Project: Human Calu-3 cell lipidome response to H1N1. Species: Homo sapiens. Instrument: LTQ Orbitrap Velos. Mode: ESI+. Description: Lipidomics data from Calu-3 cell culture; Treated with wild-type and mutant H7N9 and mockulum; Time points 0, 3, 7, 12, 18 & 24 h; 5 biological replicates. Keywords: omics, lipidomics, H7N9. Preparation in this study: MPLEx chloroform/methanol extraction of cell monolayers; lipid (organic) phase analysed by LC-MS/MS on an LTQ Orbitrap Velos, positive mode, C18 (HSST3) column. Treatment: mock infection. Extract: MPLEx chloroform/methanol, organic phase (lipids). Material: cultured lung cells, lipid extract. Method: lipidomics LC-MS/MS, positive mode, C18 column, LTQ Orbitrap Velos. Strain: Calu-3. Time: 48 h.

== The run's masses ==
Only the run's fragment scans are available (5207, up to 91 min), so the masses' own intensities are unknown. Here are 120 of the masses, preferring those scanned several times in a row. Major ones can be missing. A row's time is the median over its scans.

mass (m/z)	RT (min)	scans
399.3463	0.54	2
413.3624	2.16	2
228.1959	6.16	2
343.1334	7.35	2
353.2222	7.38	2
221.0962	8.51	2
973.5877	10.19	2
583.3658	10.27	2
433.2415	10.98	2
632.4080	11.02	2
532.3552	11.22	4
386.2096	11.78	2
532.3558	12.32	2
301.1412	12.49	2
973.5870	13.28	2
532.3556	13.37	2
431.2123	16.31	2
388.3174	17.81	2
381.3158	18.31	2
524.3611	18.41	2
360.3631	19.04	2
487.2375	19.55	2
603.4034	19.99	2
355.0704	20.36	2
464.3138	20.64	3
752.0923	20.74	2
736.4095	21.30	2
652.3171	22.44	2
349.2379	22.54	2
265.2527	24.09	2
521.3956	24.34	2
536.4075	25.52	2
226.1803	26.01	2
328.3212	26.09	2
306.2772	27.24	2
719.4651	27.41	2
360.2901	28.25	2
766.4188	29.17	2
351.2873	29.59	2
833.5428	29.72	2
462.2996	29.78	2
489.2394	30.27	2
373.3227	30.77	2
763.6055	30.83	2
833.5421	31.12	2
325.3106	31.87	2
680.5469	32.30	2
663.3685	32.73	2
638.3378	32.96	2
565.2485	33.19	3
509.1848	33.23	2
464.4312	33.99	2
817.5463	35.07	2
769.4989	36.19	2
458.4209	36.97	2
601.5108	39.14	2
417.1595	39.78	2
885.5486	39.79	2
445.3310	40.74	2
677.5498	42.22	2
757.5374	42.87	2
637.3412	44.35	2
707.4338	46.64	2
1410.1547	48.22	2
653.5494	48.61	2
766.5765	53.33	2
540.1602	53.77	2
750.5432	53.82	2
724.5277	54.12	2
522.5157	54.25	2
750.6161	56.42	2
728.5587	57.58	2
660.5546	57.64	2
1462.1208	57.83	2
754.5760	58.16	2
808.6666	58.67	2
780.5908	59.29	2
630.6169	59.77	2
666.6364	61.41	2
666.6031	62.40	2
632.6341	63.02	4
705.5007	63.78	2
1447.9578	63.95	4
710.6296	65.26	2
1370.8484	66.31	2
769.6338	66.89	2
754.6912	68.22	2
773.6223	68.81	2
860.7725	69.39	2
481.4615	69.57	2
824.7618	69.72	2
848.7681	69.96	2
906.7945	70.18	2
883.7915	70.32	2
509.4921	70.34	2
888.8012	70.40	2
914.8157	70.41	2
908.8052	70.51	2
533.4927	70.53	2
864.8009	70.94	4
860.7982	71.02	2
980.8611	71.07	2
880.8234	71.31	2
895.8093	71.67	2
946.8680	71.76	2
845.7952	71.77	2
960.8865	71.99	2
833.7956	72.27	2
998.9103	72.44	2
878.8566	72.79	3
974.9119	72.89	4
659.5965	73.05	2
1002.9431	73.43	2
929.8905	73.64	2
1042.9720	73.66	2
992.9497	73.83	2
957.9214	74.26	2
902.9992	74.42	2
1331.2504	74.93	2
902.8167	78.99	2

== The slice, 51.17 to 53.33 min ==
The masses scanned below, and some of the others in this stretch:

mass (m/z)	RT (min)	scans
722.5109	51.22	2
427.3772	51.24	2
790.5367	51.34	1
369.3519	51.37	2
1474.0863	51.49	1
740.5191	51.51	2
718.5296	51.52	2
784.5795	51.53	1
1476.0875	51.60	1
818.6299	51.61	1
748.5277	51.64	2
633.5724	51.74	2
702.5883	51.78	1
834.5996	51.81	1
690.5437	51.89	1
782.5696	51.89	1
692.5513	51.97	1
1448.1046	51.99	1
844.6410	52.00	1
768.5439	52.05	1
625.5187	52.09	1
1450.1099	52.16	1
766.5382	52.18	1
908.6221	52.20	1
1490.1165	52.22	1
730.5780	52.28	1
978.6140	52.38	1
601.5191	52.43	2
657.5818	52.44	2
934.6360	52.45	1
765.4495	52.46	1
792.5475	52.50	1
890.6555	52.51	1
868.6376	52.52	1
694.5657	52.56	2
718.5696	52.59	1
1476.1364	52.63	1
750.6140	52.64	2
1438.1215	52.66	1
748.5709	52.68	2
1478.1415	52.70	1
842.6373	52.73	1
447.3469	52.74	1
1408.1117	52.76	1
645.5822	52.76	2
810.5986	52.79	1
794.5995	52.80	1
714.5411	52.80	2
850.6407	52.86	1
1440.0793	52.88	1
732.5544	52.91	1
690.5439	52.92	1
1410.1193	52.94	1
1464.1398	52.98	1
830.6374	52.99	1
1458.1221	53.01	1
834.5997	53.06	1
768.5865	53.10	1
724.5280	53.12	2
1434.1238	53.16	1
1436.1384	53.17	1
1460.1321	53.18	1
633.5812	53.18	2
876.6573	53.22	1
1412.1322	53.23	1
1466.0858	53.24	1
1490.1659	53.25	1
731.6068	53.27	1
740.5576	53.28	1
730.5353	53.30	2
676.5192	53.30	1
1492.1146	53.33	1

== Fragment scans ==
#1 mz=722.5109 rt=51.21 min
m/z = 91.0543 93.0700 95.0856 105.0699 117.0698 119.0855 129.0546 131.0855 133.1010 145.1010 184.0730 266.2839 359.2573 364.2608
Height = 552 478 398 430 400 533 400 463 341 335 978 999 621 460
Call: Composition C41H73NO7P+; not identified further. (p = 0.98). Likely class: Glycerophospholipids.
Peak assignments: 91.0543: C7H7+; 93.0700: C7H9+; 95.0856: C7H11+; 105.0699: C8H9+; 117.0698: C9H9+; 119.0855: C9H11+; 129.0546: C6H9O3+; 131.0855: C10H11+; 133.1010: C10H13+; 145.1010: C11H13+; 184.0730: C5H15NO4P+; 266.2839: C18H36N+; 359.2573: C23H35O3+; 364.2608: C18H39NO4P+

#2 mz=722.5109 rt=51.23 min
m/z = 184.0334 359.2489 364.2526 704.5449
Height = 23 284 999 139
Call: Best ion formula, uncertain: C41H73NO7P+. (p = 0.64)

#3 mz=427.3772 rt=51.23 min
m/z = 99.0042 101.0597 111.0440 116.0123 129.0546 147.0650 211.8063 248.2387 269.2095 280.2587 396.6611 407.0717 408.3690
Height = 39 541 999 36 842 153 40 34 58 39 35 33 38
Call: Likely formula C26H50O4 ([M+H]+, ion C26H51O4+). (p = 0.99).
Possible structures for C26H50O4 [M+H]+ (probability): bis(8-methylnonyl) hexanedioate, CC(C)CCCCCCCOC(=O)CCCCC(=O)OCCCCCCCC(C)C 0.21; didecyl hexanedioate, CCCCCCCCCCOC(=O)CCCCC(=O)OCCCCCCCCCC 0.08; bis(5-methyl-2-propan-2-ylhexyl) hexanedioate, CC(C)CCC(COC(=O)CCCCC(=O)OCC(CCC(C)C)C(C)C)C(C)C 0.03; something else 0.68
Peak assignments: 101.0597: C5H9O2+; 111.0440: C6H7O2+; 129.0546: C6H9O3+; 147.0650: C6H11O4+

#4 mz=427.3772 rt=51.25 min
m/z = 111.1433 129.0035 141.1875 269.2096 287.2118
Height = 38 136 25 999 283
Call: Composition C26H51O4+; not identified further. This scan alone may not settle the call.

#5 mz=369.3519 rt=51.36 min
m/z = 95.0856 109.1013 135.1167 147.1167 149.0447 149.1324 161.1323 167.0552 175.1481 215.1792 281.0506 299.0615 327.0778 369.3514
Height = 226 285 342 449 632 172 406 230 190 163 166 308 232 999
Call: Small ions: 161.1323 C12H17+, 149.1324 C11H17+, 147.1167 C11H15+, 135.1167 C10H15+, 109.1013 C8H13+, 95.0856 C7H11+.

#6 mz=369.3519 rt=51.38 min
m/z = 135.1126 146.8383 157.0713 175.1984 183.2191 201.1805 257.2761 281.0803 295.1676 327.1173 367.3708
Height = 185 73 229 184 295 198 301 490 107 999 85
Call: Composition C27H45+; not identified further. This scan alone may not settle the call.

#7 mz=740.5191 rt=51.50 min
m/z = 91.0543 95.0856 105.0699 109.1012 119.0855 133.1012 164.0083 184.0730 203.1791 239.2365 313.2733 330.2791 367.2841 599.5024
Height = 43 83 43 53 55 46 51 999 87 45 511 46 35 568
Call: Composition C41H75NO8P+; not identified further. (p = 1.00). Likely class: Glycerophospholipids.
Peak assignments: 91.0543: C7H7+; 95.0856: C7H11+; 105.0699: C8H9+; 109.1012: C8H13+; 119.0855: C9H11+; 133.1012: C10H13+; 184.0730: C5H15NO4P+; 203.1791: C15H23+; 239.2365: C16H31O+; 313.2733: C19H37O3+; 330.2791: C22H36NO+; 599.5024: C39H67O4+

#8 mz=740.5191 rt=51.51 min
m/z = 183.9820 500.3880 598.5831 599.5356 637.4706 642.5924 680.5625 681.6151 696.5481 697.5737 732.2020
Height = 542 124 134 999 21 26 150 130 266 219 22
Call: Composition C41H75NO8P+; not identified further. This scan alone may not settle the call. Some main peaks are unassigned, so the spectrum may be mixed.

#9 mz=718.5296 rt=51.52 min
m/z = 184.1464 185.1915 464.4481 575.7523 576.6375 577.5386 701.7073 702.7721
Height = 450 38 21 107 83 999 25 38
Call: Best ion formula, uncertain: C39H75NO8P+. The selected precursor is its M+2 isotope peak.

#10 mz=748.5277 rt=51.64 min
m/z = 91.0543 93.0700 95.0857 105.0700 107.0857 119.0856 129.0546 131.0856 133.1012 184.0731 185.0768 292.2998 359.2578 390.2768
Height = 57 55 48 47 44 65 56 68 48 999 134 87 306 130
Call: Composition C43H75NO7P+; not identified further. (p = 0.96). Likely class: Glycerophospholipids.
Peak assignments: 91.0543: C7H7+; 93.0700: C7H9+; 95.0857: C7H11+; 105.0700: C8H9+; 107.0857: C8H11+; 119.0856: C9H11+; 129.0546: C6H9O3+; 131.0856: C10H11+; 133.1012: C10H13+; 184.0731: C5H15NO4P+; 292.2998: C20H38N+; 359.2578: C23H35O3+; 390.2768: C20H41NO4P+

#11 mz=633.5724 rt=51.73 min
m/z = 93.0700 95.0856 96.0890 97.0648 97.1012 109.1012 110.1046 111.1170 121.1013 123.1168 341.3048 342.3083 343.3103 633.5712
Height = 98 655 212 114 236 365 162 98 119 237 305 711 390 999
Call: Best ion formula, uncertain: C41H75O4+. The selected precursor is its M+2 isotope peak. (p = 0.71)

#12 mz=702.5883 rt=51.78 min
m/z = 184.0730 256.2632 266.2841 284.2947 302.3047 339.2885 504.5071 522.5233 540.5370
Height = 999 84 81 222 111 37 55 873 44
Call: HexCer 34:0;O2, C40H79NO8, [M+H]+ (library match). Compound class: hexosylceramide.
Peak assignments: 256.2632: C16H34NO+; 266.2841: C18H36N+; 284.2947: C18H38NO+; 302.3047: C18H40NO2+; 522.5233: C34H68NO2+

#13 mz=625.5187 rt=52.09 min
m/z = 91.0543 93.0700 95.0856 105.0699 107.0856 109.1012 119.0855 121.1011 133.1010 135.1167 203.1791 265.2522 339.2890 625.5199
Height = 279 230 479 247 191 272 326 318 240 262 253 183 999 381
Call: Likely formula C41H70O5 ([M+H-H2O]+, ion C41H69O4+). (p = 0.98). Likely class: Glycerolipids.
Peak assignments: 91.0543: C7H7+; 93.0700: C7H9+; 95.0856: C7H11+; 105.0699: C8H9+; 107.0856: C8H11+; 109.1012: C8H13+; 119.0855: C9H11+; 121.1011: C9H13+; 133.1010: C10H13+; 135.1167: C10H15+; 203.1791: C15H23+; 265.2522: C18H33O+; 339.2890: C21H39O3+; 625.5199: C41H69O4+ (precursor)

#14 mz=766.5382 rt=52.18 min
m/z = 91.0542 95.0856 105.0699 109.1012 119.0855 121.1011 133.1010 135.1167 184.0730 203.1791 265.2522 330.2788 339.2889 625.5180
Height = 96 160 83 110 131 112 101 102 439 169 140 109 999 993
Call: Composition C43H77NO8P+; not identified further. (p = 1.00). Likely class: Glycerophospholipids.
Peak assignments: 91.0542: C7H7+; 95.0856: C7H11+; 105.0699: C8H9+; 109.1012: C8H13+; 119.0855: C9H11+; 121.1011: C9H13+; 133.1010: C10H13+; 135.1167: C10H15+; 184.0730: C5H15NO4P+; 203.1791: C15H23+; 265.2522: C18H33O+; 330.2788: C22H36NO+; 339.2889: C21H39O3+; 625.5180: C41H69O4+

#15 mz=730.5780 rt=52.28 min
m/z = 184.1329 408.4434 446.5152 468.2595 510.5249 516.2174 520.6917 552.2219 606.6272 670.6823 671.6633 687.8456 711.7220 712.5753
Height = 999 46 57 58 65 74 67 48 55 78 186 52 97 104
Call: Best ion formula, uncertain: C41H81NO7P+.
Peak assignments: 184.1329: C10H18NO2+; 510.5249: C33H68NO2+

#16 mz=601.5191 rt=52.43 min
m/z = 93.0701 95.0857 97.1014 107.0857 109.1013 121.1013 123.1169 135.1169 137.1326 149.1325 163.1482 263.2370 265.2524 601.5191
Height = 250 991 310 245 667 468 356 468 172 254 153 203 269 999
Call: Likely formula C39H70O5 ([M+H-H2O]+, ion C39H69O4+). (p = 0.84).
Peak assignments: 93.0701: C7H9+; 95.0857: C7H11+; 97.1014: C7H13+; 107.0857: C8H11+; 109.1013: C8H13+; 121.1013: C9H13+; 123.1169: C9H15+; 135.1169: C10H15+; 137.1326: C10H17+; 149.1325: C11H17+; 163.1482: C12H19+; 263.2370: C18H31O+; 265.2524: C18H33O+; 601.5191: C39H69O4+ (precursor)

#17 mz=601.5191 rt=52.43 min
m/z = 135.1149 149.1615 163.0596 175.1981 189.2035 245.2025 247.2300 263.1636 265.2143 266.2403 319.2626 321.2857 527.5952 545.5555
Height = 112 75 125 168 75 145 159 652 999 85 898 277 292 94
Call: Best ion formula, uncertain: C39H69O4+.

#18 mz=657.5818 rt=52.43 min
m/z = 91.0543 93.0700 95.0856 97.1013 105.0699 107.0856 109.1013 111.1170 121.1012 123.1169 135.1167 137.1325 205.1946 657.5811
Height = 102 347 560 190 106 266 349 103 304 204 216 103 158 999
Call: Likely formula C43H78O5 ([M+H-H2O]+, ion C43H77O4+). (p = 0.93). Likely class: Glycerolipids.
Peak assignments: 91.0543: C7H7+; 93.0700: C7H9+; 95.0856: C7H11+; 97.1013: C7H13+; 105.0699: C8H9+; 107.0856: C8H11+; 109.1013: C8H13+; 111.1170: C8H15+; 121.1012: C9H13+; 123.1169: C9H15+; 135.1167: C10H15+; 137.1325: C10H17+; 205.1946: C15H25+; 657.5811: C43H77O4+ (precursor)

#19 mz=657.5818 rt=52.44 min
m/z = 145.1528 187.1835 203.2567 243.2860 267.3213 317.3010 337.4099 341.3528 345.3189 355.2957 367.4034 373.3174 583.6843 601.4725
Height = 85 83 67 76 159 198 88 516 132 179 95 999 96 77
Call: Composition C43H77O4+; not identified further. This scan alone may not settle the call.

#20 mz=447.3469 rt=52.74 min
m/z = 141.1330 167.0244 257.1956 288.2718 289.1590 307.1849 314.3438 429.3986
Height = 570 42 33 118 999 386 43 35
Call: Best ion formula, uncertain: C28H47O4+. Some main peaks are unassigned, so the spectrum may be mixed.

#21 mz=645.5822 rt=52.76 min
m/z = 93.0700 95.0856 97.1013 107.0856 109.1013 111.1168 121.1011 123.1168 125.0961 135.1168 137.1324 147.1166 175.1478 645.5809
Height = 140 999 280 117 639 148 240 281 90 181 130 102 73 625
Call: Likely formula C42H78O5 ([M+H-H2O]+, ion C42H77O4+). (p = 0.94).
Peak assignments: 93.0700: C7H9+; 95.0856: C7H11+; 97.1013: C7H13+; 107.0856: C8H11+; 109.1013: C8H13+; 111.1168: C8H15+; 121.1011: C9H13+; 123.1168: C9H15+; 125.0961: C8H13O+; 135.1168: C10H15+; 137.1324: C10H17+; 147.1166: C11H15+; 175.1478: C13H19+; 645.5809: C42H77O4+ (precursor)

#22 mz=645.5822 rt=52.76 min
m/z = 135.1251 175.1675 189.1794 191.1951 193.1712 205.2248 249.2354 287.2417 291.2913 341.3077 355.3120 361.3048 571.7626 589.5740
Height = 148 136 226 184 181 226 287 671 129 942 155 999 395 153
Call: Composition C42H77O4+; not identified further. This scan alone may not settle the call.

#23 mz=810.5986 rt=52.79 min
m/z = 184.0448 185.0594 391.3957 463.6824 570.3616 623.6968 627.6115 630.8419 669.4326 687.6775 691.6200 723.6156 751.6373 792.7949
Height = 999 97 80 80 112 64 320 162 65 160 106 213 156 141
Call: Best ion formula, uncertain: C46H85NO8P+.

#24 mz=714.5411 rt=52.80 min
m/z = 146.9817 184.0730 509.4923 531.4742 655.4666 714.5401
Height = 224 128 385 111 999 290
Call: Likely the lipid PC O-30:0 (C38H78NO7P, [M+Na]+). (p = 0.89).
Peak assignments: 146.9817: C2H5NaO4P+; 509.4923: C33H65O3+; 531.4742: C33H64NaO3+; 655.4666: C35H69NaO7P+ (loss of C3H9N); 714.5401: C38H78NNaO7P+ (precursor)

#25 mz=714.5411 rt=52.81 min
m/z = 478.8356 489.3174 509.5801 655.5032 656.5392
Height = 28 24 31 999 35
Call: Likely the lipid PC O-30:0 (C38H78NO7P, [M+Na]+). This scan alone may not settle the call. (p = 0.83)

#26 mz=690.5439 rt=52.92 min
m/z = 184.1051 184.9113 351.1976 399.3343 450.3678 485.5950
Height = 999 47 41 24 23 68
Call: Best ion formula, uncertain: C38H77NO7P+. This scan alone may not settle the call. Some main peaks are unassigned, so the spectrum may be mixed.

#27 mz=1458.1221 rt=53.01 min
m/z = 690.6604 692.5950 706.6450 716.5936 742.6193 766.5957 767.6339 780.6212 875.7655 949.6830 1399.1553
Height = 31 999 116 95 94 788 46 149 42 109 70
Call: Best ion formula, uncertain: C80H160N2NaO14P2+. This ion alone may not settle the call. Some main peaks are unassigned, so the spectrum may be mixed.

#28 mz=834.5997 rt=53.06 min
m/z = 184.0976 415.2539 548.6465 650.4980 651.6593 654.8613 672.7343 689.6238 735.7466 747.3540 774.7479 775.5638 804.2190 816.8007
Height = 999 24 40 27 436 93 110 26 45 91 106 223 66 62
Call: A weak lead: PC 40:6, C48H84NO8P, [M+H]+. This scan alone may not settle the call. (p = 0.66).
Peak assignments: 184.0976: C9H14NO3+; 775.5638: C46H80O7P+ (loss of C2H5NO)

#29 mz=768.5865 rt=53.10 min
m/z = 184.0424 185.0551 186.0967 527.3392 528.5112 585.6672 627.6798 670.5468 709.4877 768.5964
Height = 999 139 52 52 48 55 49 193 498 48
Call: Best ion formula, uncertain: C44H83NO7P+. This scan alone may not settle the call.

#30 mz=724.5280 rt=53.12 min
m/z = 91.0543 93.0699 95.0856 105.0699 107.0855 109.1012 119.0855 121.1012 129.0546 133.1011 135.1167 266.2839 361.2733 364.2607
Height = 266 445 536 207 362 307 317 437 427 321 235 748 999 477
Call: Composition C41H75NO7P+; not identified further. (p = 1.00).
Peak assignments: 91.0543: C7H7+; 93.0699: C7H9+; 95.0856: C7H11+; 105.0699: C8H9+; 107.0855: C8H11+; 109.1012: C8H13+; 119.0855: C9H11+; 121.1012: C9H13+; 129.0546: C6H9O3+; 133.1011: C10H13+; 135.1167: C10H15+; 266.2839: C18H36N+; 361.2733: C23H37O3+; 364.2607: C18H39NO4P+

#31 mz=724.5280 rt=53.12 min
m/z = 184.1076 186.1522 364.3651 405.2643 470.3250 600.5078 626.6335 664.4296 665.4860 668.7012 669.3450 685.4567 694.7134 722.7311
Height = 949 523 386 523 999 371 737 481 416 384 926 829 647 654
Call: Composition C41H75NO7P+; not identified further. This scan alone may not settle the call.

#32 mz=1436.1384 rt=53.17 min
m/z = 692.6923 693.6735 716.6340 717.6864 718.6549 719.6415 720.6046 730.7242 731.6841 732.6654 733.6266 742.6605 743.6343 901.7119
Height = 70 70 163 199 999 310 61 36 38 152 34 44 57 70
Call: Best ion formula, uncertain: C80H161N2O14P2+. This ion alone may not settle the call. Some main peaks are unassigned, so the spectrum may be mixed.

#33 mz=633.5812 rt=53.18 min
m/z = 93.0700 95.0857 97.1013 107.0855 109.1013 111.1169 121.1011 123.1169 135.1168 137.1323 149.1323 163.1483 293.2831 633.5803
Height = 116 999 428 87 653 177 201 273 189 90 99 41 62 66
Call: Best ion formula, uncertain: C41H77O4+. (p = 0.81).
Peak assignments: 93.0700: C7H9+; 95.0857: C7H11+; 97.1013: C7H13+; 107.0855: C8H11+; 109.1013: C8H13+; 111.1169: C8H15+; 121.1011: C9H13+; 123.1169: C9H15+; 135.1168: C10H15+; 137.1323: C10H17+; 149.1323: C11H17+; 163.1483: C12H19+; 293.2831: C20H37O+; 633.5803: C41H77O4+ (precursor)

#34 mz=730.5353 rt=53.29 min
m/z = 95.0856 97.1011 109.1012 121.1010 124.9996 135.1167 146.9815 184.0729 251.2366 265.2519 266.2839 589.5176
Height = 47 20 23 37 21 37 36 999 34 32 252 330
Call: Composition C40H77NO8P+; not identified further. (p = 0.99).
Peak assignments: 95.0856: C7H11+; 184.0729: C5H15NO4P+; 266.2839: C18H36N+; 589.5176: C38H69O4+

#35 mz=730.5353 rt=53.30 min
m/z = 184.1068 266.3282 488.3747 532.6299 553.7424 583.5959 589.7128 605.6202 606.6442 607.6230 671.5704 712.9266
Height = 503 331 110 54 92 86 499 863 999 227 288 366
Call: Composition C40H77NO8P+; not identified further. This scan alone may not settle the call. Some main peaks are unassigned, so the spectrum may be mixed.

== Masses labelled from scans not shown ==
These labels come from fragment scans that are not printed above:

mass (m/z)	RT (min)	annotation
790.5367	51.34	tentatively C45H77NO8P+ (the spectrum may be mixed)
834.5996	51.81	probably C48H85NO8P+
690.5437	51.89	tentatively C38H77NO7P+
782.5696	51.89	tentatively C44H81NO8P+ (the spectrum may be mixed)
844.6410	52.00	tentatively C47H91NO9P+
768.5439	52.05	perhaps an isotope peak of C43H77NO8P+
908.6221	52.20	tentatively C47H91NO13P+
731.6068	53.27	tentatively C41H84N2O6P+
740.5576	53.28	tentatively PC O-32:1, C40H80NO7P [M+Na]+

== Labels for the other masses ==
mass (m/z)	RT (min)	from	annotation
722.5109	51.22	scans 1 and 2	C41H73NO7P+
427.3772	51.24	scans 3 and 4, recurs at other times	probably C26H50O4 [M+H]+ (perhaps background, or a peak's tail)
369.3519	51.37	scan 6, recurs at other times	probably C27H45+ (perhaps background, or a peak's tail)
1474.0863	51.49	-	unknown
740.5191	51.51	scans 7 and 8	C41H75NO8P+
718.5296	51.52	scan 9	perhaps an isotope peak of C39H75NO8P+
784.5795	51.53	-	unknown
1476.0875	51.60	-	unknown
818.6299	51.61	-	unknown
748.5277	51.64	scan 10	C43H75NO7P+
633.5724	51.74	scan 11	perhaps an isotope peak of C41H75O4+
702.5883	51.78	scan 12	putatively HexCer 34:0;O2, C40H79NO8 [M+H]+
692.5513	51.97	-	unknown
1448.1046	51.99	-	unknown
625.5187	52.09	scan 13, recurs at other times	probably C41H70O5 [M+H-H2O]+ (perhaps background, or a peak's tail)
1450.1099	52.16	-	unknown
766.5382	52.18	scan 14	C43H77NO8P+
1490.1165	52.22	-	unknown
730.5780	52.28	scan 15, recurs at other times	tentatively C41H81NO7P+ (perhaps background, or a peak's tail)
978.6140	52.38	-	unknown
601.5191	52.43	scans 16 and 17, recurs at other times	probably C39H70O5 [M+H-H2O]+ (perhaps background, or a peak's tail)
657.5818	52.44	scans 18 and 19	probably C43H78O5 [M+H-H2O]+
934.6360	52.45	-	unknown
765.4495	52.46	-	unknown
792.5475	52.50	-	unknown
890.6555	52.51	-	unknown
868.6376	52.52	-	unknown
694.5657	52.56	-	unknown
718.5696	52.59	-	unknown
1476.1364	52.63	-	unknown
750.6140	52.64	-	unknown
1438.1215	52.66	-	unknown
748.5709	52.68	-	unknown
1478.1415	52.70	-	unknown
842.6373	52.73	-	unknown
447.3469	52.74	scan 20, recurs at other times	tentatively C28H47O4+ (the spectrum may be mixed) (perhaps background, or a peak's tail)
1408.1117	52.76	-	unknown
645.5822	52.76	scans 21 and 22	probably C42H78O5 [M+H-H2O]+
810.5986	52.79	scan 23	tentatively C46H85NO8P+
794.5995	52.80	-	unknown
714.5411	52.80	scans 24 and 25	likely PC O-30:0, C38H78NO7P [M+Na]+
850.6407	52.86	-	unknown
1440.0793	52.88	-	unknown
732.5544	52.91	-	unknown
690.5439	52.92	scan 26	tentatively C38H77NO7P+ (the spectrum may be mixed)
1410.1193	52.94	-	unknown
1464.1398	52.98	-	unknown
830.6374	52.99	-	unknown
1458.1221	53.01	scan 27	tentatively C80H160N2NaO14P2+ (the spectrum may be mixed)
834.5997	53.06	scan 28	tentatively PC 40:6, C48H84NO8P [M+H]+
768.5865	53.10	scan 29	tentatively C44H83NO7P+
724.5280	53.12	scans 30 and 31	C41H75NO7P+
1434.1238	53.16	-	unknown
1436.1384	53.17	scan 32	tentatively C80H161N2O14P2+ (the spectrum may be mixed)
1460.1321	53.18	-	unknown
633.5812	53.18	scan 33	tentatively C41H77O4+
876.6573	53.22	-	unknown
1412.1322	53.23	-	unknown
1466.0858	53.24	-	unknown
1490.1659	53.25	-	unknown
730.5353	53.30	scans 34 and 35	C40H77NO8P+
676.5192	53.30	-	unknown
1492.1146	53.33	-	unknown